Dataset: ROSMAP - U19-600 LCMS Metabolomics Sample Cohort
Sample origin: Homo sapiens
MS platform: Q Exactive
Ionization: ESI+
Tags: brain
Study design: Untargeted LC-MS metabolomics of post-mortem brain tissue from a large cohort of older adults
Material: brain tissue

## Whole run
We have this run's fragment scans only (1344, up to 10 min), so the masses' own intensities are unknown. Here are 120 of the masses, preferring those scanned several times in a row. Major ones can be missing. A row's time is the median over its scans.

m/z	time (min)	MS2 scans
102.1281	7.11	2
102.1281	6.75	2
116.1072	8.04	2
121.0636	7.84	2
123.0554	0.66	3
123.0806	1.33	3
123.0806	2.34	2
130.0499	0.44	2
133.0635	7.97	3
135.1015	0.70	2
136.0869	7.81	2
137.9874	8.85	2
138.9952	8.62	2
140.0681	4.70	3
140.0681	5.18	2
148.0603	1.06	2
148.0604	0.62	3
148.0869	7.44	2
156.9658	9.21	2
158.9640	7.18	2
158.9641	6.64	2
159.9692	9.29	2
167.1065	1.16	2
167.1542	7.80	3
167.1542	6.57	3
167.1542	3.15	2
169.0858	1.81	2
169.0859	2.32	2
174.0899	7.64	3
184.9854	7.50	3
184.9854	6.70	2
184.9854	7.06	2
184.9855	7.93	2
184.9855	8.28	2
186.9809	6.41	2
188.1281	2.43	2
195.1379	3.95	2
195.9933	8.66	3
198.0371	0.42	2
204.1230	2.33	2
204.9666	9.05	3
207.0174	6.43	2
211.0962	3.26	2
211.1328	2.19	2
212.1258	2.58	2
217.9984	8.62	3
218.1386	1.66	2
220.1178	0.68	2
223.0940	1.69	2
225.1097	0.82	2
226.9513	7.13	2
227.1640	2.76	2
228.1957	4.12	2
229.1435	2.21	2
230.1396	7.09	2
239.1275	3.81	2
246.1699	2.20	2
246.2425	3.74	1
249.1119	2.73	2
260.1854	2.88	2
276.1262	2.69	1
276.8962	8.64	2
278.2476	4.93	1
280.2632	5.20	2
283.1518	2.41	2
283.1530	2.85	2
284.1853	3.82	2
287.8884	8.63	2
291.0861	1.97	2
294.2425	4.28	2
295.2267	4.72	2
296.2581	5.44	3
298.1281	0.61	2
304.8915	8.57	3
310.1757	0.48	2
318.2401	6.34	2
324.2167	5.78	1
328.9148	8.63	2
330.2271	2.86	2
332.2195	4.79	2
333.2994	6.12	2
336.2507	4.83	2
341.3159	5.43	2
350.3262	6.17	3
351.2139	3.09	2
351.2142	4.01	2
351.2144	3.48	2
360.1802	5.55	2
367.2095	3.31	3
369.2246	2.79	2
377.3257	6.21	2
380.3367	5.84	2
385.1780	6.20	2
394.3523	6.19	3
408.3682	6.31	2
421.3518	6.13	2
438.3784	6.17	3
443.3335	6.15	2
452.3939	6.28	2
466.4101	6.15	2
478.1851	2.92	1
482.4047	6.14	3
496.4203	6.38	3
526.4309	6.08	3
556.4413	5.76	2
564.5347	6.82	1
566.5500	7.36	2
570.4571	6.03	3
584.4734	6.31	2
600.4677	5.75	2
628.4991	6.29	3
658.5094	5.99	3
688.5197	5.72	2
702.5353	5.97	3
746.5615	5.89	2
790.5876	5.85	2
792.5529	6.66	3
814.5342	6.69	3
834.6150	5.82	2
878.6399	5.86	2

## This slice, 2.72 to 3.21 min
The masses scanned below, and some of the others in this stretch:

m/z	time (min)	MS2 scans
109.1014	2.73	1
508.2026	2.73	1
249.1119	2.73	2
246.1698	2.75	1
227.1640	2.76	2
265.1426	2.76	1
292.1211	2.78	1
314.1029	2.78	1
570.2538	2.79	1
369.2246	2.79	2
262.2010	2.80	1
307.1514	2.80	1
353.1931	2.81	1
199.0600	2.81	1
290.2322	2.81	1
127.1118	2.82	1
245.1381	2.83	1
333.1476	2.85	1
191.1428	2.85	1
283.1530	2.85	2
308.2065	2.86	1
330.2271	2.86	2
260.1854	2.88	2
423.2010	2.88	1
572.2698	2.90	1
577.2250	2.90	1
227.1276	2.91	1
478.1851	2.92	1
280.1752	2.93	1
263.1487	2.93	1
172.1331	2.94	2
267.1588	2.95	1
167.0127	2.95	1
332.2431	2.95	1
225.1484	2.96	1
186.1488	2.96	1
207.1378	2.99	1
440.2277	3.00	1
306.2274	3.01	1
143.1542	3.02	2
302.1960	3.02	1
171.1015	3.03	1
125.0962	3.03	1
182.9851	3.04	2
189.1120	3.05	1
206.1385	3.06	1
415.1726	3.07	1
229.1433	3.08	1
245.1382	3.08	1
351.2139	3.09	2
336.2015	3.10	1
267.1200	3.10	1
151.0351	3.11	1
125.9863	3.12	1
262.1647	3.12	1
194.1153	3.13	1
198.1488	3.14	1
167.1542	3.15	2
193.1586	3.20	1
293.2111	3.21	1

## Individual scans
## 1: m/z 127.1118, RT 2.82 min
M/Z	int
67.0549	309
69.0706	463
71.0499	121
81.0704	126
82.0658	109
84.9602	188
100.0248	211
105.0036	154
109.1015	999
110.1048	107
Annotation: The ion is C8H15O+.
Assigned peaks:
- 109.1015 C8H13+ loss of H2O
- 81.0704 C6H9+ loss of C2H6O
- 71.0499 C4H7O+ loss of C4H8
- 69.0706 C5H9+ loss of C3H6O
- 67.0549 C5H7+ loss of C3H8O
Ranked candidates for C8H14O [M+H]+:
- sulcatone, CC(=O)CCC=C(C)C 0.17
- 5-Octen-2-one, CCC=CCCC(C)=O 0.05
- 5-Methyl-5-hepten-2-one, CC=C(C)CCC(C)=O 0.05
- other 0.73

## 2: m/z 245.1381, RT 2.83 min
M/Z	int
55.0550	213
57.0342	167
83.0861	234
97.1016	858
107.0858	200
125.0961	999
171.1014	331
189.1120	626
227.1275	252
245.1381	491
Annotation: The ion is C12H21O5+.
Assigned peaks:
- 245.1381 C12H21O5+ precursor
- 227.1275 C12H19O4+ loss of H2O
- 189.1120 C9H17O4+ loss of C3H4O
- 171.1014 C9H15O3+ loss of C3H6O2
- 125.0961 C8H13O+ loss of C4H8O4
- 107.0858 C8H11+ loss of C4H10O5
- 97.1016 C7H13+ loss of C5H8O5
- 83.0861 C6H11+ loss of C6H10O5
- 57.0342 C3H5O+ loss of C9H16O4
- 55.0550 C4H7+ loss of C8H14O5

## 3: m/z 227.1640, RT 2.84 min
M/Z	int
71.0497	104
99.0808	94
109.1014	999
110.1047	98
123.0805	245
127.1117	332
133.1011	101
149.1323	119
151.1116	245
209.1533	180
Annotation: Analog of 6-[(2Z)-pent-2-en-1-yl]oxan-2-one (CCC=CCC1CCCC(=O)O1); mass difference +58.0419, +C3H6O. 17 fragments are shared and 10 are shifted. Ion C13H23O3+, neutral C13H22O3. The formula is firmer than the structure.
Assigned peaks:
- 209.1533 C13H21O2+ loss of H2O
- 151.1116 C10H15O+ loss of C3H8O2
- 133.1011 C10H13+
- 127.1117 C8H15O+ loss of C5H8O2
- 123.0805 C8H11O+ loss of C5H12O2
- 109.1014 C8H13+ loss of C5H10O3
- 71.0497 C4H7O+ loss of C9H16O2

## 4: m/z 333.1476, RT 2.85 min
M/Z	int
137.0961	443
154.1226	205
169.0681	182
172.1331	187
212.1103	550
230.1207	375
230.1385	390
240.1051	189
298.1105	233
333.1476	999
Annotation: Ion C14H25N2O5S+, likely [M+H]+ of C14H24N2O5S; structure open.
Assigned peaks:
- 333.1476 C14H25N2O5S+ precursor
- 298.1105 C14H20NO4S+ loss of H2O + NH3
- 240.1051 C12H18NO2S+ loss of C2H7NO3
- 230.1385 C11H20NO4+ loss of C3H5NOS
- 230.1207 C11H20NO2S+ loss of C3H5NO3
- 212.1103 C11H18NOS+ loss of C3H7NO4
- 172.1331 C9H18NO2+ loss of C5H7NO3S
- 169.0681 C9H13OS+ loss of C5H12N2O4
- 154.1226 C9H16NO+ loss of C5H9NO4S
- 137.0961 C9H13O+ loss of C5H12N2O4S
Ranked candidates for C14H24N2O5S [M+H]+:
- O=C(O)CCCCCCCC1NC(C(=O)NCC(=O)O)CS1 (in silico) 0.17
- other 0.83

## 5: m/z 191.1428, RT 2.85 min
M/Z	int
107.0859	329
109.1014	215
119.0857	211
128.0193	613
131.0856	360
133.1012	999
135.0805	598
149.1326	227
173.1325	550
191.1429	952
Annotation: The ion is C13H19O+.
Assigned peaks:
- 191.1429 C13H19O+ precursor
- 173.1325 C13H17+ loss of H2O
- 149.1326 C11H17+ loss of C2H2O
- 135.0805 C9H11O+ loss of C4H8
- 133.1012 C10H13+ loss of C3H6O
- 131.0856 C10H11+ loss of C3H8O
- 119.0857 C9H11+ loss of C4H8O
- 109.1014 C8H13+ loss of C5H6O
- 107.0859 C8H11+ loss of C5H8O

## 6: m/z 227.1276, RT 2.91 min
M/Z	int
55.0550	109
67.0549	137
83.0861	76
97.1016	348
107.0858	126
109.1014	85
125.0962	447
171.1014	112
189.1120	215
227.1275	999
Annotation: The ion is C12H19O4+. May be an in-source fragment.
Assigned peaks:
- 227.1275 C12H19O4+ precursor
- 189.1120 C9H17O4+ loss of C3H2
- 171.1014 C9H15O3+ loss of C3H4O
- 125.0962 C8H13O+ loss of C4H6O3
- 109.1014 C8H13+ loss of C4H6O4
- 107.0858 C8H11+ loss of C4H8O4
- 97.1016 C7H13+ loss of C5H6O4
- 83.0861 C6H11+ loss of C6H8O4
- 67.0549 C5H7+ loss of C7H12O4
- 55.0550 C4H7+ loss of C8H12O4

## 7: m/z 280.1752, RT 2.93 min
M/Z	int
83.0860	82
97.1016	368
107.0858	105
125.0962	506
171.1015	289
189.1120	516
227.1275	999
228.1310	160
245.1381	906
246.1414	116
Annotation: Ion C12H26NO6+, likely [M+NH4]+ of C12H22O6; structure open.
Assigned peaks:
- 245.1381 C12H21O5+ loss of H2O + NH3
- 227.1275 C12H19O4+ loss of 2 H2O + NH3
- 189.1120 C9H17O4+ loss of C3H9NO2
- 171.1015 C9H15O3+
- 125.0962 C8H13O+
- 107.0858 C8H11+
- 97.1016 C7H13+ loss of C5H13NO6
- 83.0860 C6H11+ loss of C6H15NO6

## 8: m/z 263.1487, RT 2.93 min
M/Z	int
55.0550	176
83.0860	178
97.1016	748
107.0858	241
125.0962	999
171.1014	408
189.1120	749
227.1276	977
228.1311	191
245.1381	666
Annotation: Appears at about the same time as scan 7, and together they fit one molecule, C12H22O6, as [M+NH4]+ there and [M+H]+ here. Likely the lipid MG 9:1;O2 (C12H22O6, [M+H]+).
Assigned peaks:
- 245.1381 C12H21O5+ loss of H2O
- 227.1276 C12H19O4+ loss of 2 H2O
- 189.1120 C9H17O4+ loss of C3H6O2
- 171.1014 C9H15O3+ loss of C3H8O3
- 125.0962 C8H13O+ loss of C4H10O5
- 107.0858 C8H11+
- 97.1016 C7H13+ loss of C5H10O6
- 83.0860 C6H11+ loss of C6H12O6
- 55.0550 C4H7+

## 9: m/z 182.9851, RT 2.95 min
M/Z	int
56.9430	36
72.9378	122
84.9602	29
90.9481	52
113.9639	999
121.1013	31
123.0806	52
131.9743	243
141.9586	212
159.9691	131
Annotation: Likely inorganic or metal-containing ion.

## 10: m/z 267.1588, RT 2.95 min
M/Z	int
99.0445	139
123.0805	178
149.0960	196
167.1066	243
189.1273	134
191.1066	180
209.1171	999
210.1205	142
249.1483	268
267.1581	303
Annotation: Ion C15H23O4+, likely [M+H]+ of C15H22O4; structure open.
Assigned peaks:
- 267.1581 C15H23O4+ precursor
- 249.1483 C15H21O3+ loss of H2O
- 209.1171 C12H17O3+ loss of C3H6O
- 191.1066 C12H15O2+ loss of C3H8O2
- 189.1273 C13H17O+ loss of C2H6O3
- 167.1066 C10H15O2+ loss of C5H8O2
- 149.0960 C10H13O+ loss of C5H10O3
- 123.0805 C8H11O+ loss of C7H12O3
- 99.0445 C5H7O2+ loss of C10H16O2

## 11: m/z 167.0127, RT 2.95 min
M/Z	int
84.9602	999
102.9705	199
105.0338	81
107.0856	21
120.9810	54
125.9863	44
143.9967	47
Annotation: Likely inorganic or metal-containing ion.

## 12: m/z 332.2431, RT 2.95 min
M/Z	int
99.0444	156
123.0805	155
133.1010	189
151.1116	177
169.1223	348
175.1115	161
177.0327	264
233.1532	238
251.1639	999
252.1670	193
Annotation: Ion C17H34NO5+, likely [M+NH4]+ of C17H30O5; structure open.
Assigned peaks:
- 251.1639 C15H23O3+
- 233.1532 C15H21O2+
- 175.1115 C12H15O+
- 169.1223 C10H17O2+ loss of C7H17NO3
- 151.1116 C10H15O+
- 133.1010 C10H13+
- 123.0805 C8H11O+
- 99.0444 C5H7O2+

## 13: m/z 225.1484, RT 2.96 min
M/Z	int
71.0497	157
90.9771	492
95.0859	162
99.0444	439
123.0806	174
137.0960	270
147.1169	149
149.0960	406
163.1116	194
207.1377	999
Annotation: Ion C13H21O3+, likely [M+H]+ of C13H20O3; structure open.
Assigned peaks:
- 207.1377 C13H19O2+ loss of H2O
- 163.1116 C11H15O+ loss of C2H6O2
- 149.0960 C10H13O+ loss of C3H8O2
- 147.1169 C11H15+ loss of C2H6O3
- 137.0960 C9H13O+ loss of C4H8O2
- 123.0806 C8H11O+ loss of C5H10O2
- 99.0444 C5H7O2+ loss of C8H14O
- 95.0859 C7H11+ loss of C6H10O3
- 71.0497 C4H7O+ loss of C9H14O2

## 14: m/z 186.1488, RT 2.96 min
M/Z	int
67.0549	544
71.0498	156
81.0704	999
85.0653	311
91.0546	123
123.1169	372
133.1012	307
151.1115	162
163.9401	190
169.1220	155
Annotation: Ion C10H20NO2+, likely [M+NH4]+ of C10H16O2; structure open.
Assigned peaks:
- 169.1220 C10H17O2+ loss of NH3
- 151.1115 C10H15O+ loss of H2O + NH3
- 133.1012 C10H13+ loss of 2 H2O + NH3
- 123.1169 C9H15+ loss of CH5NO2
- 91.0546 C7H7+
- 85.0653 C5H9O+ loss of C5H11NO
- 81.0704 C6H9+ loss of C4H11NO2
- 71.0498 C4H7O+ loss of C6H13NO
- 67.0549 C5H7+ loss of C5H13NO2

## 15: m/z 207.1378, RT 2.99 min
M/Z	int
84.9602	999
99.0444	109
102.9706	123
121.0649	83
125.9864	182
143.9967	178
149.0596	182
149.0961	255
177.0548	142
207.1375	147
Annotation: Appears at about the same time as scan 13, and the two masses fit one molecule, C13H20O3, as [M+H]+ there and [M+H-H2O]+ here. That would make the ion C13H19O2+.

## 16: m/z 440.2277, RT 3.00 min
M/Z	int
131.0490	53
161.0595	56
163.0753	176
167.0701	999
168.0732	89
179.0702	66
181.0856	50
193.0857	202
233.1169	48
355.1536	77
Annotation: Tentatively 5,5'-Dimethoxysecoisolariciresinol, COc1cc(CC(CO)C(CO)Cc2cc(OC)c(O)c(OC)c2)cc(OC)c1O (C22H30O8, [M+NH4]+). Class: Dibenzylbutane lignans.
Assigned peaks:
- 233.1169 C14H17O3+
- 193.0857 C11H13O3+
- 181.0856 C10H13O3+
- 179.0702 C10H11O3+
- 167.0701 C9H11O3+
- 163.0753 C10H11O2+
- 161.0595 C10H9O2+
- 131.0490 C9H7O+
Ranked candidates for C22H30O8 [M+NH4]+:
- 5,5'-Dimethoxysecoisolariciresinol, COc1cc(CC(CO)C(CO)Cc2cc(OC)c(O)c(OC)c2)cc(OC)c1O 0.52
- other 0.48

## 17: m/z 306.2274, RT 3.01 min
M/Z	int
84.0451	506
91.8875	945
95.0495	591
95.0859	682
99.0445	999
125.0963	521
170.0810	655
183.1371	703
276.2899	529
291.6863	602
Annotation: Best ion formula, uncertain: C15H32NO5+. A better scan would help confirm this.

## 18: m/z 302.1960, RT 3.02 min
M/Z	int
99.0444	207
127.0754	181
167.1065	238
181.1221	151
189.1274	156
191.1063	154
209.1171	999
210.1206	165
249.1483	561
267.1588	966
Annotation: Ion C15H28NO5+, likely [M+NH4]+ of C15H24O5; structure open.
Assigned peaks:
- 267.1588 C15H23O4+ loss of H2O + NH3
- 249.1483 C15H21O3+ loss of 2 H2O + NH3
- 209.1171 C12H17O3+
- 191.1063 C12H15O2+
- 189.1274 C13H17O+
- 181.1221 C11H17O2+ loss of C4H11NO3
- 167.1065 C10H15O2+ loss of C5H13NO3
- 127.0754 C7H11O2+ loss of C8H17NO3
- 99.0444 C5H7O2+

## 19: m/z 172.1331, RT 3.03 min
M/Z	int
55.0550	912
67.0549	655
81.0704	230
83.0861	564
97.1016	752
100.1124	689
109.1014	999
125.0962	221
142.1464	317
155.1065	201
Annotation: The ion is C9H18NO2+.
Assigned peaks:
- 155.1065 C9H15O2+ loss of NH3
- 125.0962 C8H13O+ loss of CH5NO
- 109.1014 C8H13+ loss of CH5NO2
- 97.1016 C7H13+ loss of C2H5NO2
- 83.0861 C6H11+ loss of C3H7NO2
- 81.0704 C6H9+ loss of C3H9NO2
- 67.0549 C5H7+ loss of C4H11NO2
- 55.0550 C4H7+ loss of C5H11NO2

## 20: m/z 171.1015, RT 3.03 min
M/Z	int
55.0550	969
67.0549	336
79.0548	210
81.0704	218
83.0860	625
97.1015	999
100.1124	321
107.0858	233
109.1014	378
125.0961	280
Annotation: Ion C9H15O3+, likely [M+H]+ of C9H14O3; structure open.
Assigned peaks:
- 125.0961 C8H13O+ loss of CH2O2
- 109.1014 C8H13+ loss of CH2O3
- 107.0858 C8H11+ loss of CH2O2 + H2O
- 97.1015 C7H13+ loss of C2H2O3
- 83.0860 C6H11+ loss of C3H4O3
- 81.0704 C6H9+ loss of C3H6O3
- 79.0548 C6H7+ loss of C3H8O3
- 67.0549 C5H7+ loss of C4H8O3
- 55.0550 C4H7+ loss of C5H8O3

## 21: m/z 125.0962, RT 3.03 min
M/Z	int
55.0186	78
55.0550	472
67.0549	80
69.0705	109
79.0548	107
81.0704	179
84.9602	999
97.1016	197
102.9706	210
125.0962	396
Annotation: Ion C8H13O+, likely [M+H]+ of C8H12O; structure open.

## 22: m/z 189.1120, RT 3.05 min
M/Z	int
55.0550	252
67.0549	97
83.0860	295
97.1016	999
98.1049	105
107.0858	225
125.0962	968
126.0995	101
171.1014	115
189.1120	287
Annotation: Neutral formula C9H16O4 ([M+H]+); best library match Azelaic acid, SMILES O=C(O)CCCCCCCC(=O)O.
Assigned peaks:
- 189.1120 C9H17O4+ precursor
- 171.1014 C9H15O3+ loss of H2O
- 125.0962 C8H13O+ loss of CH2O2 + H2O
- 107.0858 C8H11+
- 97.1016 C7H13+ loss of C2H4O4
- 83.0860 C6H11+ loss of C3H6O4
- 67.0549 C5H7+ loss of C4H10O4
- 55.0550 C4H7+ loss of C5H10O4

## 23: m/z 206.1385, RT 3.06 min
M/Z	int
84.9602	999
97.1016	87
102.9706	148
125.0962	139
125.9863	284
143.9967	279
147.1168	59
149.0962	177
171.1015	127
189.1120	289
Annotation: Elutes with scan 22, and the two masses fit one molecule, C9H16O4, as [M+H]+ there and [M+NH4]+ here. That would make the ion C9H20NO4+.

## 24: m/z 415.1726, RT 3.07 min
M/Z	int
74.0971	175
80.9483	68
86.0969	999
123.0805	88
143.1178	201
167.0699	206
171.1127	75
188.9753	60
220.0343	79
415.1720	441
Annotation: Fragments with one fitting formula: 143.1178 C7H15N2O+, 123.0805 C8H11O+, 86.0969 C5H12N+, 74.0971 C4H12N+.

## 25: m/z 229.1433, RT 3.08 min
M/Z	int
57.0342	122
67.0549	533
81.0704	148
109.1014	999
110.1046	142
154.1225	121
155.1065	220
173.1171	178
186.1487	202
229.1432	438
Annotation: Ion C12H21O4+, likely [M+H]+ of C12H20O4; structure open.
Assigned peaks:
- 229.1432 C12H21O4+ precursor
- 173.1171 C9H17O3+ loss of C3H4O
- 155.1065 C9H15O2+ loss of C3H6O2
- 109.1014 C8H13+ loss of C4H8O4
- 81.0704 C6H9+ loss of C6H12O4
- 67.0549 C5H7+ loss of C7H14O4
- 57.0342 C3H5O+ loss of C9H16O3

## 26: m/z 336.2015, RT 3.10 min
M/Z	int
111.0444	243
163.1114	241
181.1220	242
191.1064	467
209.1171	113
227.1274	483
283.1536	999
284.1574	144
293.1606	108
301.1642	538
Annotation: Ion C15H30NO7+, likely [M+NH4]+ of C15H26O7; structure open.
Assigned peaks:
- 293.1606 C13H25O7+ loss of C2H5N
- 227.1274 C12H19O4+
- 209.1171 C12H17O3+
- 191.1064 C12H15O2+
- 181.1220 C11H17O2+
- 163.1114 C11H15O+
- 111.0444 C6H7O2+

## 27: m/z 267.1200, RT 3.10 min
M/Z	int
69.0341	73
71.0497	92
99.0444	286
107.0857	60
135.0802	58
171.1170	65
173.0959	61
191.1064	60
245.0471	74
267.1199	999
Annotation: Best ion formula, uncertain: C12H20NaO5+.
Assigned peaks:
- 267.1199 C12H20NaO5+ precursor
- 191.1064 C12H15O2+
- 173.0959 C12H13O+
- 135.0802 C9H11O+
- 107.0857 C8H11+ loss of C4H9NaO5
- 99.0444 C5H7O2+ loss of C7H13NaO3
- 71.0497 C4H7O+ loss of C8H13NaO4
- 69.0341 C4H5O+ loss of C8H15NaO4

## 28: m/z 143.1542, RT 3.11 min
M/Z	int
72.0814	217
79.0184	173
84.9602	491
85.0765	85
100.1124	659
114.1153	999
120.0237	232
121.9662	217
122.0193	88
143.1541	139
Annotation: Ion C8H19N2+, likely [M+H]+ of C8H18N2; structure open.
Assigned peaks:
- 143.1541 C8H19N2+ precursor
- 100.1124 C6H14N+ loss of C2H5N
- 85.0765 C4H9N2+ loss of C4H10
- 72.0814 C4H10N+ loss of C4H9N

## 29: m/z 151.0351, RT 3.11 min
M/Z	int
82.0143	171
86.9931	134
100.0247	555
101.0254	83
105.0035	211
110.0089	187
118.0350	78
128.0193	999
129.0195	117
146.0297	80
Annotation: Reads as magnesium adduct ion (MgC5H7N2O2+).

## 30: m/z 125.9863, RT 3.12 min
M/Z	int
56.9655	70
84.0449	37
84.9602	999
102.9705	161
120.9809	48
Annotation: Reads as calcium adduct ion (CaC3H4NO2+).

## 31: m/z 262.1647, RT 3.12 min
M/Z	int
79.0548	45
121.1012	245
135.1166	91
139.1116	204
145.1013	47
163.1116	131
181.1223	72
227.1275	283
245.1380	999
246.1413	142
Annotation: Ion C12H24NO5+, likely [M+NH4]+ of C12H20O5; structure open.
Assigned peaks:
- 245.1380 C12H21O5+ loss of NH3
- 227.1275 C12H19O4+ loss of H2O + NH3
- 181.1223 C11H17O2+
- 163.1116 C11H15O+
- 145.1013 C11H13+
- 139.1116 C9H15O+ loss of C3H9NO4
- 135.1166 C10H15+
- 121.1012 C9H13+
- 79.0548 C6H7+

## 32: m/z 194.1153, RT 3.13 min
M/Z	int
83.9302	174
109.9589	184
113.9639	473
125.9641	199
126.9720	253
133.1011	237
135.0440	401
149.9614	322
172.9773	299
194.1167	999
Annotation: Likely inorganic or metal-containing ion. A better scan would help confirm this.

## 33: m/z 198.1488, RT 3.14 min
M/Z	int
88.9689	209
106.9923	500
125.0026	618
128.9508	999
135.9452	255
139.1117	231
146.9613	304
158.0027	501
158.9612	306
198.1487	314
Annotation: Best ion formula, uncertain: C11H20NO2+. A better scan would help confirm this. Some main peaks are unassigned, so the spectrum may be mixed.

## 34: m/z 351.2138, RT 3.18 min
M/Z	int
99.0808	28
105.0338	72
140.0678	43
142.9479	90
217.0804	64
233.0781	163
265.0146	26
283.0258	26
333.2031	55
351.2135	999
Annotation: Best ion formula, uncertain: C18H32NaO5+.

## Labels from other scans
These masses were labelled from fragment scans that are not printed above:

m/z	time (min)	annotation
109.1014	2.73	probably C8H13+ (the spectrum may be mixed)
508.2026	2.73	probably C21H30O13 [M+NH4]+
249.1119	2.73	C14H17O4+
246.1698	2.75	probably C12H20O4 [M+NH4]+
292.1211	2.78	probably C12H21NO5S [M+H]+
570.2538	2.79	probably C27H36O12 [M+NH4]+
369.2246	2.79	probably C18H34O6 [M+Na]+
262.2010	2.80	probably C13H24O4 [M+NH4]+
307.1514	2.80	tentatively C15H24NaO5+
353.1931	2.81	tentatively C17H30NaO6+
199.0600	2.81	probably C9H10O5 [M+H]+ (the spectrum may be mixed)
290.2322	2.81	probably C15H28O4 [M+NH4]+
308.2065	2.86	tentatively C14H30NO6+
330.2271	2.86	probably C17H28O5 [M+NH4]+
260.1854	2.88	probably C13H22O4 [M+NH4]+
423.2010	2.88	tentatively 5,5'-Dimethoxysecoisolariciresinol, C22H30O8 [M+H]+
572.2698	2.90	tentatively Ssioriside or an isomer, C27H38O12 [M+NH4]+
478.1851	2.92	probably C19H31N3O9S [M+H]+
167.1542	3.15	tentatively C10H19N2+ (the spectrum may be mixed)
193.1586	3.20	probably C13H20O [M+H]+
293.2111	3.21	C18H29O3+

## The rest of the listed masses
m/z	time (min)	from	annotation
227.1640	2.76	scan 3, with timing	probably [M+H-H2O]+ of the molecule that gives 262.2010 (C13H24O4)
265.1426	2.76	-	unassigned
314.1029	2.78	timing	probably [M+Na]+ of the molecule that gives 292.1211 (C12H21NO5S)
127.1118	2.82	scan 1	C8H15O+
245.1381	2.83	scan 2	C12H21O5+
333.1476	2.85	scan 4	probably C14H24N2O5S [M+H]+
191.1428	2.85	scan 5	C13H19O+
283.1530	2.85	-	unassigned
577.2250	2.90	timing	probably [M+Na]+ of the molecule that gives 572.2698 (tentatively Ssioriside or an isomer)
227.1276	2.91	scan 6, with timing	probably [M+H-2H2O]+ of the molecule that gives 263.1487 (likely MG 9:1;O2)
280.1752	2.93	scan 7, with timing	probably [M+NH4]+ of the molecule that gives 263.1487 (likely MG 9:1;O2)
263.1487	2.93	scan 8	likely MG 9:1;O2, C12H22O6 [M+H]+
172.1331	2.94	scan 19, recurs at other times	C9H18NO2+ (perhaps background, or a peak's tail)
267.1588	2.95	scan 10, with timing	probably [M+H-H2O]+ of the molecule that gives 302.1960 (C15H24O5)
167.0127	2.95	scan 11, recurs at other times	probably an inorganic or metal-containing ion (perhaps background, or a peak's tail)
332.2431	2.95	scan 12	probably C17H30O5 [M+NH4]+
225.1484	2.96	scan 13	probably C13H20O3 [M+H]+
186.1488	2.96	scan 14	probably C10H16O2 [M+NH4]+
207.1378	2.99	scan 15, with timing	probably [M+H-H2O]+ of the molecule that gives 225.1484 (C13H20O3)
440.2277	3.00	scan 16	tentatively 5,5'-Dimethoxysecoisolariciresinol, C22H30O8 [M+NH4]+
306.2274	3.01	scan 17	tentatively C15H32NO5+
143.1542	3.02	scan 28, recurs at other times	probably C8H18N2 [M+H]+ (perhaps background, or a peak's tail)
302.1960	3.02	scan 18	probably C15H24O5 [M+NH4]+
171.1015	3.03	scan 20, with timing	probably [M+H-H2O]+ of the molecule that gives 189.1120 (putatively Azelaic acid)
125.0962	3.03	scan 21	probably C8H12O [M+H]+
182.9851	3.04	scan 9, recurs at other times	probably an inorganic or metal-containing ion (perhaps background, or a peak's tail)
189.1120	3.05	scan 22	putatively Azelaic acid, C9H16O4 [M+H]+
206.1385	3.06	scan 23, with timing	probably [M+NH4]+ of the molecule that gives 189.1120 (putatively Azelaic acid)
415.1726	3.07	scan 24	unassigned
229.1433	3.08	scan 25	probably C12H20O4 [M+H]+
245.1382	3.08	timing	probably [M+H]+ of the molecule that gives 262.1647 (C12H20O5)
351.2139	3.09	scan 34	tentatively C18H32NaO5+
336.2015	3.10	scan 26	probably C15H26O7 [M+NH4]+
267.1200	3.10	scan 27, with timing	probably [M+Na]+ of the molecule that gives 262.1647 (C12H20O5)
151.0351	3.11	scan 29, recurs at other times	probably a magnesium adduct ion (perhaps background, or a peak's tail)
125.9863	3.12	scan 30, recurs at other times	probably a calcium adduct ion (perhaps background, or a peak's tail)
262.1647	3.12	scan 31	probably C12H20O5 [M+NH4]+
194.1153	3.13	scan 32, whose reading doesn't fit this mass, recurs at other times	unassigned (perhaps background, or a peak's tail)
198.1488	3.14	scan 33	tentatively C11H20NO2+ (the spectrum may be mixed)

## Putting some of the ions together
- At 2.78 min, 2 masses probably come from one molecule, C12H21NO5S: 292.1211 [M+H]+ and 314.1029 [M+Na]+.
- At 2.80 min, 2 masses probably come from one molecule, C13H24O4: 262.2010 [M+NH4]+ and 227.1640 [M+H-H2O]+.
- At 2.90 min, 2 masses probably come from one molecule, tentatively Ssioriside or an isomer (C27H38O12): 572.2698 [M+NH4]+ and 577.2250 [M+Na]+.
- At 2.93 min, 3 masses probably come from one molecule, likely MG 9:1;O2 (C12H22O6): 263.1487 [M+H]+, 280.1752 [M+NH4]+ and 227.1276 [M+H-2H2O]+.
- At 2.96 min, 2 masses probably come from one molecule, C13H20O3: 225.1484 [M+H]+ and 207.1378 [M+H-H2O]+.
- At 3.02 min, 2 masses probably come from one molecule, C15H24O5: 302.1960 [M+NH4]+ and 267.1588 [M+H-H2O]+.
- At 3.05 min, 3 masses probably come from one molecule, putatively Azelaic acid (C9H16O4): 189.1120 [M+H]+, 206.1385 [M+NH4]+ and 171.1015 [M+H-H2O]+.
- At 3.12 min, 3 masses probably come from one molecule, C12H20O5: 262.1647 [M+NH4]+, 245.1382 [M+H]+ and 267.1200 [M+Na]+.